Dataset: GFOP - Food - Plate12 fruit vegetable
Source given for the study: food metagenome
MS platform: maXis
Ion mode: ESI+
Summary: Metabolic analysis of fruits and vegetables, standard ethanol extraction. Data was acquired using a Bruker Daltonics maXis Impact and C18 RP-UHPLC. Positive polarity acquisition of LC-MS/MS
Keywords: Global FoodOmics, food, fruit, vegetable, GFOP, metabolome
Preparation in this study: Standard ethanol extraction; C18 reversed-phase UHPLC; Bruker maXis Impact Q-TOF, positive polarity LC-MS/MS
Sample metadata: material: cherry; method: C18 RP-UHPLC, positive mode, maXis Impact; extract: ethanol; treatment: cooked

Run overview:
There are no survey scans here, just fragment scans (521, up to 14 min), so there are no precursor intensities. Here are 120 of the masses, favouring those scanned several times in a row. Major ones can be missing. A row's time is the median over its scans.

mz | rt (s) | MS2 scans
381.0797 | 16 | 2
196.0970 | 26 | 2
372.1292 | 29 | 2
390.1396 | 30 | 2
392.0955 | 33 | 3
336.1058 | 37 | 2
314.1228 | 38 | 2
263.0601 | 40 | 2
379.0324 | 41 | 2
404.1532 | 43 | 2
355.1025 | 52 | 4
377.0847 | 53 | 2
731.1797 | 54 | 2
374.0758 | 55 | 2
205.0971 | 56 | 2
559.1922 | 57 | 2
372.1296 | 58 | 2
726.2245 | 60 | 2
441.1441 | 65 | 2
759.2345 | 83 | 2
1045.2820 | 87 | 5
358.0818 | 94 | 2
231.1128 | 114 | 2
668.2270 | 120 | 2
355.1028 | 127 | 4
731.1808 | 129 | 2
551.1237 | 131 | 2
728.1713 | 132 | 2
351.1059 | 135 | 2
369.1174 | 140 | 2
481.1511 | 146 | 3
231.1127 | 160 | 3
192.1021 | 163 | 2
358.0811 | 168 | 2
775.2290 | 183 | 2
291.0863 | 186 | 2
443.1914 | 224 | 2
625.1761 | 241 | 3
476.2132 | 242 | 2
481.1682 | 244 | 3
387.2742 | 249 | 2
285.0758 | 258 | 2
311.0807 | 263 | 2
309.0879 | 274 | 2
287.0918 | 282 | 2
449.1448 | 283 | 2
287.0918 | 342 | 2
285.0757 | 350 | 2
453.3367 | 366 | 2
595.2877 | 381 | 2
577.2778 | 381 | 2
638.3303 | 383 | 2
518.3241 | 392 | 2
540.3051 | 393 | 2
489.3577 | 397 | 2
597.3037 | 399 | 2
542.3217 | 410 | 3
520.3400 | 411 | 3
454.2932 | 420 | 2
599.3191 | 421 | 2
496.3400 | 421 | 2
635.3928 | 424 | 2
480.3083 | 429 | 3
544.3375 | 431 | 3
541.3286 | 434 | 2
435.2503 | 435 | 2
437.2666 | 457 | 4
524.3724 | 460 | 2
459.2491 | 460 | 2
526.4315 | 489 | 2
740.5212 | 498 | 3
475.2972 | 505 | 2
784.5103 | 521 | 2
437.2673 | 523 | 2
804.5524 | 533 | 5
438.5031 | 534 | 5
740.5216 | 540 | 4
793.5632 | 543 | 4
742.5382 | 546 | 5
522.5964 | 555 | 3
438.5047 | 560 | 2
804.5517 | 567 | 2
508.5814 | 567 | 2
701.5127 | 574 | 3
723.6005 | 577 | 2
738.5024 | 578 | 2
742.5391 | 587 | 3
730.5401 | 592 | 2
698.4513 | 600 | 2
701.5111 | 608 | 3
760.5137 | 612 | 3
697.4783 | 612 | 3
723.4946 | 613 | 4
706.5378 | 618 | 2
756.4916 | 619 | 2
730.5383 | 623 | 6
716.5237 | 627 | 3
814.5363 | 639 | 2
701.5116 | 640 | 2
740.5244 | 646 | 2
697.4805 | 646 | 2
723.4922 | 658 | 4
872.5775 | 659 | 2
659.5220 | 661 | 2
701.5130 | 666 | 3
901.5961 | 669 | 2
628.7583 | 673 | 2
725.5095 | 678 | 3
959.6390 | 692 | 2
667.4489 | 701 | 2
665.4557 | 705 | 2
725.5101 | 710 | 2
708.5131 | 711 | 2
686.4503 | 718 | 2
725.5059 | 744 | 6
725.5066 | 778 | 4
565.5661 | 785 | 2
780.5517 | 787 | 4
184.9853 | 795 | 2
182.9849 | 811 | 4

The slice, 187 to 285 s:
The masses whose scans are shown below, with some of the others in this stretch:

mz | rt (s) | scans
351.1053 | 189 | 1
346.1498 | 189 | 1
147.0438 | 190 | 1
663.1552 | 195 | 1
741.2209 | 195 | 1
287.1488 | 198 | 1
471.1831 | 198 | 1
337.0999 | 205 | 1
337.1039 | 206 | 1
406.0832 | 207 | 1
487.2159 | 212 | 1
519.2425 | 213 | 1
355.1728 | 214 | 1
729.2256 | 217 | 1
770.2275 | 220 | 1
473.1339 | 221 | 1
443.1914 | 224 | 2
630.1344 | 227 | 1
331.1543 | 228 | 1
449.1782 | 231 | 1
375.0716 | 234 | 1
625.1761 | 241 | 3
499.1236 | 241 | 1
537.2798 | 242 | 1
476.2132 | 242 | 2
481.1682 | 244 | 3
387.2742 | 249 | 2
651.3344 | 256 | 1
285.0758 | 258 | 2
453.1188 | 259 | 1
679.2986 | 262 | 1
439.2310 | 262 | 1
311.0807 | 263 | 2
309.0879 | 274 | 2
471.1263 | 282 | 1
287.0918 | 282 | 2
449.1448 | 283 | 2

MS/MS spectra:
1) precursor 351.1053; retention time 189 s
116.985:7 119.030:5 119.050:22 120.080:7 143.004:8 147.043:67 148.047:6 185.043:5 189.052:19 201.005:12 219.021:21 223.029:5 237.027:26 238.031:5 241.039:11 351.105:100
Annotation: Ion formula probably C15H20NaO8+. Confidence 0.76.
Peak formulas, by exact mass: 351.105: precursor; 189.052: C9H10NaO3+ loss of C6H10O5; 185.043: C8H9O5+ loss of C7H11NaO3; 147.043: C9H7O2+; 119.050: C8H7O+

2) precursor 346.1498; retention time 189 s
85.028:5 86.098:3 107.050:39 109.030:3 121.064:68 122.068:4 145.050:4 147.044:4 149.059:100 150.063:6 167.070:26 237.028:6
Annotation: [M+NH4]+ of C15H20O8; a weak lead is Dihydromelilotoside, O=C(O)CCc1ccccc1OC1OC(CO)C(O)C(O)C1O or something close to it. Confidence 0.58. Likely class: Organooxygen compounds.
Ranked candidates for C15H20O8 [M+NH4]+: Dihydromelilotoside, O=C(O)CCc1ccccc1OC1OC(CO)C(O)C(O)C1O: 15%; not listed: 85%
Peak formulas, by exact mass: 167.070: C9H11O3+ loss of C6H13NO5; 149.059: C9H9O2+ loss of C6H15NO6; 147.044: C9H7O2+; 145.050: C6H9O4+; 121.064: C8H9O+; 107.050: C7H7O+; 85.028: C4H5O2+

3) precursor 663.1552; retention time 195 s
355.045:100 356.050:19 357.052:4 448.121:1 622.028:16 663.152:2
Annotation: Tentative formulas, best first: C28H32NaO17+ 0.23.

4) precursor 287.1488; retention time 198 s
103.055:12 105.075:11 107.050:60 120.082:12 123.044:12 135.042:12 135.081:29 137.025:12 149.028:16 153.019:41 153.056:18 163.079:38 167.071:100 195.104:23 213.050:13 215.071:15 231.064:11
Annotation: By mass alone: 167.071 C9H11O3+, 135.081 C9H11O+, 123.044 C7H7O2+.

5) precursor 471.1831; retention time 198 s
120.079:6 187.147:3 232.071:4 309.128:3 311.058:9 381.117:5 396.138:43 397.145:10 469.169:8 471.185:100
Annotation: Tentative formulas, best first: C20H32NaO11+ 0.34.

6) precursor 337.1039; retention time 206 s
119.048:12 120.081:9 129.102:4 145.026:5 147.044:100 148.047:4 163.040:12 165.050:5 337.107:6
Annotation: Ion formula probably C18H18NaO5+. Another ion of the same compound would help confirm this. Confidence 0.72.
Peak formulas, by exact mass: 337.107: precursor; 163.040: C9H7O3+ loss of C9H11NaO2; 147.044: C9H7O2+ loss of C9H11NaO3; 145.026: C7H6NaO2+ loss of C11H12O3; 119.048: C6H8NaO+

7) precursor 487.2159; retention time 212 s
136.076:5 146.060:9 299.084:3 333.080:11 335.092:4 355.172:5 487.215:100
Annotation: Ion formula probably C21H36NaO11+.

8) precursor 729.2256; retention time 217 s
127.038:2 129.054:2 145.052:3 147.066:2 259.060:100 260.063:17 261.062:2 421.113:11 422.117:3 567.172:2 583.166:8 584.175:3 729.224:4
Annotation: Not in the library, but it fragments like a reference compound (CC1OC(OCC2OC(Oc3c(-c4ccc(O)c(O)c4)oc4cc(OC5OC(CO)C(O)C(O)C5O)cc(O)c4c3=O)C(O)C(O)C2O)C(O)C(O)C1O) offset by -43.9898 = -CO2. So [M+H]+ of C32H40O19. Reads as a carboxyl group missing.
Peak formulas, by exact mass: 729.224: precursor; 567.172: C26H31O14+ loss of C6H10O5; 421.113: C20H21O10+; 259.060: C14H11O5+; 129.054: C6H9O3+; 127.038: C6H7O3+

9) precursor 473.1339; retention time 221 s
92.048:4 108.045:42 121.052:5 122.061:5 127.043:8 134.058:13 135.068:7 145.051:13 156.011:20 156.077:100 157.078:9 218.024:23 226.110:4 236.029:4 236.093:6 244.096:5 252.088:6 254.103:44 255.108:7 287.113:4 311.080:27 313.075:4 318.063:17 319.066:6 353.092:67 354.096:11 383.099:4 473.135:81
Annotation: C18H25N4O9S+; most likely C18H24N4O9S as [M+H]+. No structure assigned. Confidence 0.99.
Ranked candidates for C18H24N4O9S [M+H]+: COc1cc(NS(=O)(=O)c2ccc(NC3OC(CO)C(O)C(O)C3O)cc2)nc(OC)n1 (in silico): 18%; not listed: 82%
Peak formulas, by exact mass: 473.135: precursor; 383.099: C18H15N4O6+; 318.063: C12H16NO7S+ loss of C6H9N3O2; 254.103: C12H16NO5+; 236.093: C12H14NO4+; 226.110: C8H20NO4S+; 156.077: C6H10N3O2+; 156.011: C6H6NO2S+; 145.051: C7H5N4+; 134.058: C6H6N4+•; 122.061: C7H8NO+

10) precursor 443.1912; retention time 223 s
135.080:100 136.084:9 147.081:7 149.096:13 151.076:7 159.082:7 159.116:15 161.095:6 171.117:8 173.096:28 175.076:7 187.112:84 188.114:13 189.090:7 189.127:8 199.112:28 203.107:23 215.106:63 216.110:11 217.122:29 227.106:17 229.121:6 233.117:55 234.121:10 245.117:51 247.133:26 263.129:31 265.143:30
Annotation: C21H31O10+; most likely C21H30O10 as [M+H]+. No structure assigned. Confidence 0.98. Likely class: Prenol lipids.
Ranked candidates for C21H30O10 [M+H]+: CC(C=CC1(O)C(C)=CC(=O)CC1(C)COC1OC(CO)C(O)C(O)C1O)=CC(=O)O: 8%; CC(C=CC1(O)C(COC2OC(CO)C(O)C(O)C2O)=CC(=O)CC1(C)C)=CC(=O)O: 5%; not listed: 87%
Peak formulas, by exact mass: 265.143: C15H21O4+ loss of C6H10O6; 263.129: C15H19O4+ loss of C6H12O6; 247.133: C15H19O3+ loss of C6H12O7; 245.117: C15H17O3+ loss of C6H14O7; 233.117: C14H17O3+; 229.121: C15H17O2+; 227.106: C15H15O2+; 217.122: C14H17O2+; 215.106: C14H15O2+; 203.107: C13H15O2+; 199.112: C14H15O+; 189.127: C13H17O+; 189.090: C12H13O2+; 187.112: C13H15O+; 175.076: C11H11O2+; 173.096: C12H13O+; 171.117: C13H15+; 159.116: C12H15+; 151.076: C9H11O2+; 149.096: C10H13O+; 147.081: C10H11O+; 135.080: C9H11O+

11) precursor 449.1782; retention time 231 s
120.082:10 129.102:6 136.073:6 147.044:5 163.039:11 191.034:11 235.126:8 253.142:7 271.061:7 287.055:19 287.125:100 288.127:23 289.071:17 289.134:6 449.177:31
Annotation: Losses from the precursor: C6H10O5 to 287.125. By mass alone: 129.102 C6H13N2O+.

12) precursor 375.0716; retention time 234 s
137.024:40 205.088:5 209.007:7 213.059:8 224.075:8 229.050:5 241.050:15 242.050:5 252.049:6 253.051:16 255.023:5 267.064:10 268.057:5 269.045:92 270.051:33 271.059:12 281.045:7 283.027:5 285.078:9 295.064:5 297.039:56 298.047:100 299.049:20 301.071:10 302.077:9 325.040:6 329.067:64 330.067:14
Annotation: C18H15O9+; most likely C18H14O9 as [M+H]+. No structure assigned. Confidence 0.92.
Ranked candidates for C18H14O9 [M+H]+: COC(=O)C1(O)OC(=O)C(c2ccc(O)c(O)c2)=C1c1ccc(O)c(O)c1 (in silico): 10%; not listed: 90%
Peak formulas, by exact mass: 301.071: C16H13O6+ loss of C2H2O3; 298.047: C16H10O6+•; 297.039: C16H9O6+ loss of C2H6O3; 281.045: C16H9O5+ loss of C2H6O4; 271.059: C15H11O5+ loss of C3H4O4; 269.045: C15H9O5+ loss of C3H6O4; 267.064: C16H11O4+ loss of C2H4O5; 241.050: C14H9O4+ loss of C4H6O5; 229.050: C13H9O4+ loss of C5H6O5; 209.007: C9H5O6+ loss of C9H10O3; 137.024: C7H5O3+

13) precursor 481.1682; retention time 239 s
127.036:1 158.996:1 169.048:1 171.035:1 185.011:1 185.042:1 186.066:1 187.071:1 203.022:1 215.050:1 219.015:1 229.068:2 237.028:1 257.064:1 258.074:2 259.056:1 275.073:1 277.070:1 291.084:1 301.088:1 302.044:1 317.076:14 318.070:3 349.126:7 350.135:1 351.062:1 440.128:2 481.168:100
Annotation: C21H30NaO11+; most likely C21H30O11 as [M+Na]+. No structure assigned. Another ion of the same compound would help confirm this. Confidence 0.91.
Peak formulas, by exact mass: 481.168: precursor; 440.128: C18H25NaO11+•; 349.126: C16H22NaO7+ loss of C5H8O4; 318.070: C14H15NaO7+•; 301.088: C11H18NaO8+ loss of C10H12O3; 291.084: C13H16NaO6+ loss of C8H14O5; 277.070: C14H13O6+; 275.073: C9H16NaO8+; 259.056: C12H12NaO5+; 258.074: C11H14O7+•; 229.068: C8H14NaO6+; 185.042: C6H10NaO5+; 169.048: C6H10NaO4+; 127.036: C4H8NaO3+

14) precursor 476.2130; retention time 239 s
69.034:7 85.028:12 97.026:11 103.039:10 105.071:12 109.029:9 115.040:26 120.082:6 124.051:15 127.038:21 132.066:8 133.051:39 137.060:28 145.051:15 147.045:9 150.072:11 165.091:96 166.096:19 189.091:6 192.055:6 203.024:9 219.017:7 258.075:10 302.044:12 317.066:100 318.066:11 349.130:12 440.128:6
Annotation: Elutes with scan 13, and the two masses fit one molecule, C21H30O11, as [M+Na]+ there and [M+NH4]+ here. So this ion is probably C21H34NO11+.

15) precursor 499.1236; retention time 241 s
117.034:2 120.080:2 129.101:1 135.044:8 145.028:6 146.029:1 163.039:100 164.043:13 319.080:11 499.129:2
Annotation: Neutral formula C25H24O12 ([M+H-H2O]+); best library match Isochlorogenic acid A, SMILES O=C(C=Cc1ccc(O)c(O)c1)OC1CC(O)(C(=O)O)CC(OC(=O)C=Cc2ccc(O)c(O)c2)C1O. Could also be Cynarin (O=C(C=Cc1ccc(O)c(O)c1)OC1CC(OC(=O)C=Cc2ccc(O)c(O)c2)(C(=O)O)CC(O)C1O).
Peak formulas, by exact mass: 499.129: precursor; 319.080: C16H15O7+ loss of C9H8O4; 163.039: C9H7O3+; 145.028: C9H5O2+; 135.044: C8H7O2+; 117.034: C8H5O+

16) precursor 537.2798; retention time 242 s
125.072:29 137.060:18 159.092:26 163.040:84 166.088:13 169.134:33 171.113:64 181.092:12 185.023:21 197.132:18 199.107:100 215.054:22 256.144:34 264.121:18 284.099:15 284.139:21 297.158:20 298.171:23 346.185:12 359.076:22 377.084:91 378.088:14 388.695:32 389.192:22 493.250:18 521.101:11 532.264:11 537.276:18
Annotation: Unknown.

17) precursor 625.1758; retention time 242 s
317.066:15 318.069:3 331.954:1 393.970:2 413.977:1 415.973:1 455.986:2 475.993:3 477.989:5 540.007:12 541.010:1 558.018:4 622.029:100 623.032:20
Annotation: Composition C28H33O16+; not identified further. Some main peaks are unassigned, so the spectrum may be mixed.

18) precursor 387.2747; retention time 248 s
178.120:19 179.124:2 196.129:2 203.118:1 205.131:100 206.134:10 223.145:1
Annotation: Composition C20H36N4NaO2+; not identified further. Confidence 0.98.
Peak formulas, by exact mass: 205.131: C10H18N2NaO+ loss of C10H18N2O; 178.120: C9H17NNaO+

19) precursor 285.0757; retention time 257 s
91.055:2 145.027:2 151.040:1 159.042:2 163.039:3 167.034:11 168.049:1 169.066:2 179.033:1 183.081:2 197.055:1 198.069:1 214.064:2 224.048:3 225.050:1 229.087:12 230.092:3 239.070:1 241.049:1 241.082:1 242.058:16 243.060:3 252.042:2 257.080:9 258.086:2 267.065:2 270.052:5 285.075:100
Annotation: Formula C16H12O5, ion [M+H]+. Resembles Prunetin (COc1cc(O)c2c(=O)c(-c3ccc(O)cc3)coc2c1) but not peak for peak; possibly an isomer.
Peak formulas, by exact mass: 285.075: precursor; 270.052: C15H10O5+•; 267.065: C16H11O4+ loss of H2O; 257.080: C15H13O4+ loss of CO; 242.058: C14H10O4+•; 241.049: C14H9O4+ loss of C2H4O; 229.087: C14H13O3+ loss of C2O2; 183.081: C13H11O+ loss of C3H2O4; 167.034: C8H7O4+ loss of C8H6O; 163.039: C9H7O3+ loss of C7H6O2; 151.040: C8H7O3+ loss of C8H6O2; 91.055: C7H7+ loss of C9H6O5

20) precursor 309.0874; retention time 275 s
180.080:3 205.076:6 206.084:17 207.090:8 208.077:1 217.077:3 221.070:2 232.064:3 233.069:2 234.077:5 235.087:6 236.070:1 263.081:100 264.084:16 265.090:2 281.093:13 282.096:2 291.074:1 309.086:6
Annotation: [M+H]+ of C17H12N2O4, probably Flazin, O=C(O)c1cc2c([nH]c3ccccc32)c(-c2ccc(CO)o2)n1. Confidence 0.81.
Ranked candidates for C17H12N2O4 [M+H]+: Flazin, O=C(O)c1cc2c([nH]c3ccccc32)c(-c2ccc(CO)o2)n1: 81%; not listed: 19%
Peak formulas, by exact mass: 309.086: precursor; 281.093: C16H13N2O3+ loss of CO; 263.081: C16H11N2O2+ loss of CH2O2; 235.087: C15H11N2O+ loss of C2H2O3; 206.084: C14H10N2+•; 205.076: C14H9N2+ loss of C3H4O4

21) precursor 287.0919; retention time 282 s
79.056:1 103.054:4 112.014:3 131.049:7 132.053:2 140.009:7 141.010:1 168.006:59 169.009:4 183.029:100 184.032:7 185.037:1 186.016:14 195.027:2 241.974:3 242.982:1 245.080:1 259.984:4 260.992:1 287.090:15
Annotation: Level 2: Dihydrooroxylin A | C16H14O5 | [M+H]+ | COc1c(O)cc2c(c1O)C(=O)CC(c1ccccc1)O2.
Peak formulas, by exact mass: 287.090: precursor; 245.080: C14H13O4+ loss of C2H2O; 183.029: C8H7O5+ loss of C8H8; 168.006: C7H4O5+•; 131.049: C9H7O+ loss of C7H8O4; 103.054: C8H7+ loss of C8H8O5

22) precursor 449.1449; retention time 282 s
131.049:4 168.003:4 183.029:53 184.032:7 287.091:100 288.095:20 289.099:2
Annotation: C22H25O10+; most likely C22H24O10 as [M+H]+. No structure assigned. Confidence 0.99. Likely class: Flavonoids.
Peak formulas, by exact mass: 287.091: C16H15O5+ loss of C6H10O5; 183.029: C8H7O5+

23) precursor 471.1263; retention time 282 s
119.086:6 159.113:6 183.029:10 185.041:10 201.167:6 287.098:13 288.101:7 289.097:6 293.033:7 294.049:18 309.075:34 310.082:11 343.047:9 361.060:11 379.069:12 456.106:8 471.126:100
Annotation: Appears at about the same time as scan 22, and the two masses fit one molecule, C22H24O10, as [M+H]+ there and [M+Na]+ here. The ion is then C22H24NaO10+.
Ranked candidates for C22H24O10 [M+Na]+: COc1cc(OC2OC(CO)C(O)C(O)C2O)c2c(O)c3c(cc2c1)CC(C)=COC3=O: 10%; COc1ccc2c(c1O)OC1c3ccc(OC4OC(CO)C(O)C(O)C4O)cc3OCC21: 3%; not listed: 87%
Peak formulas, by exact mass: 471.126: precursor; 310.082: C16H15NaO5+•; 309.075: C18H13O5+; 294.049: C15H11NaO5+•; 183.029: C8H7O5+; 119.086: C9H11+

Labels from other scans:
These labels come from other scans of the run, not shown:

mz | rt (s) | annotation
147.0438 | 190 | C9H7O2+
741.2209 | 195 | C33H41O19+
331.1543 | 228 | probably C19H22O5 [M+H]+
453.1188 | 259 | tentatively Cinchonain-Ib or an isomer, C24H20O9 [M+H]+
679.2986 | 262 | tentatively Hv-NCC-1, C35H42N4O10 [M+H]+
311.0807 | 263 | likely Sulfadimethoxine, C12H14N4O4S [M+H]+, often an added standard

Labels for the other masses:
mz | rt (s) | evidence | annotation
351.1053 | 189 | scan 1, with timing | probably [M+Na]+ of the molecule that gives 346.1498 (tentatively Dihydromelilotoside or an isomer)
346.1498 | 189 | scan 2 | tentatively Dihydromelilotoside or an isomer, C15H20O8 [M+NH4]+
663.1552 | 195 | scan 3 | unlabelled
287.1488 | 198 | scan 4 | unlabelled
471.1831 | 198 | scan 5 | unlabelled
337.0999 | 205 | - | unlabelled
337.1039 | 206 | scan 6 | tentatively C18H18NaO5+
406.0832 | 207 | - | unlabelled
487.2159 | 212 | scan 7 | tentatively C21H36NaO11+
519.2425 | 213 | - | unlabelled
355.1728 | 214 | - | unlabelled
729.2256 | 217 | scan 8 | probably C32H40O19 [M+H]+
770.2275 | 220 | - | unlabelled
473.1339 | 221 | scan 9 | probably C18H24N4O9S [M+H]+
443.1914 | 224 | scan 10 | probably C21H30O10 [M+H]+
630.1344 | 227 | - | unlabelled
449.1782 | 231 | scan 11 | unlabelled
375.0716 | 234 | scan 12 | probably C18H14O9 [M+H]+
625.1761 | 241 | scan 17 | probably C28H33O16+ (the spectrum may be mixed)
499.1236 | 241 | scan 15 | putatively Isochlorogenic acid A or an isomer, C25H24O12 [M+H-H2O]+
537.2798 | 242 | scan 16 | unlabelled
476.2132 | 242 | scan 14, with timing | probably [M+NH4]+ of the molecule that gives 481.1682 (C21H30O11)
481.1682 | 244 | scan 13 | probably C21H30O11 [M+Na]+
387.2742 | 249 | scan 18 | C20H36N4NaO2+
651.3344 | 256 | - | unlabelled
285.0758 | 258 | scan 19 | tentatively Prunetin or an isomer, C16H12O5 [M+H]+
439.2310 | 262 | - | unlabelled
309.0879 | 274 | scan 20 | likely Flazin, C17H12N2O4 [M+H]+
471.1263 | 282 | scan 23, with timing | probably [M+Na]+ of the molecule that gives 449.1448 (C22H24O10)
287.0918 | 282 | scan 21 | putatively Dihydrooroxylin A, C16H14O5 [M+H]+
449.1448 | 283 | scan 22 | probably C22H24O10 [M+H]+

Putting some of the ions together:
- At 189 s, 2 masses probably come from one molecule, tentatively Dihydromelilotoside or an isomer (C15H20O8): 346.1498 [M+NH4]+ and 351.1053 [M+Na]+.
- At 244 s, 2 masses probably come from one molecule, C21H30O11: 481.1682 [M+Na]+ and 476.2132 [M+NH4]+.
- At 283 s, 2 masses probably come from one molecule, C22H24O10: 449.1448 [M+H]+ and 471.1263 [M+Na]+.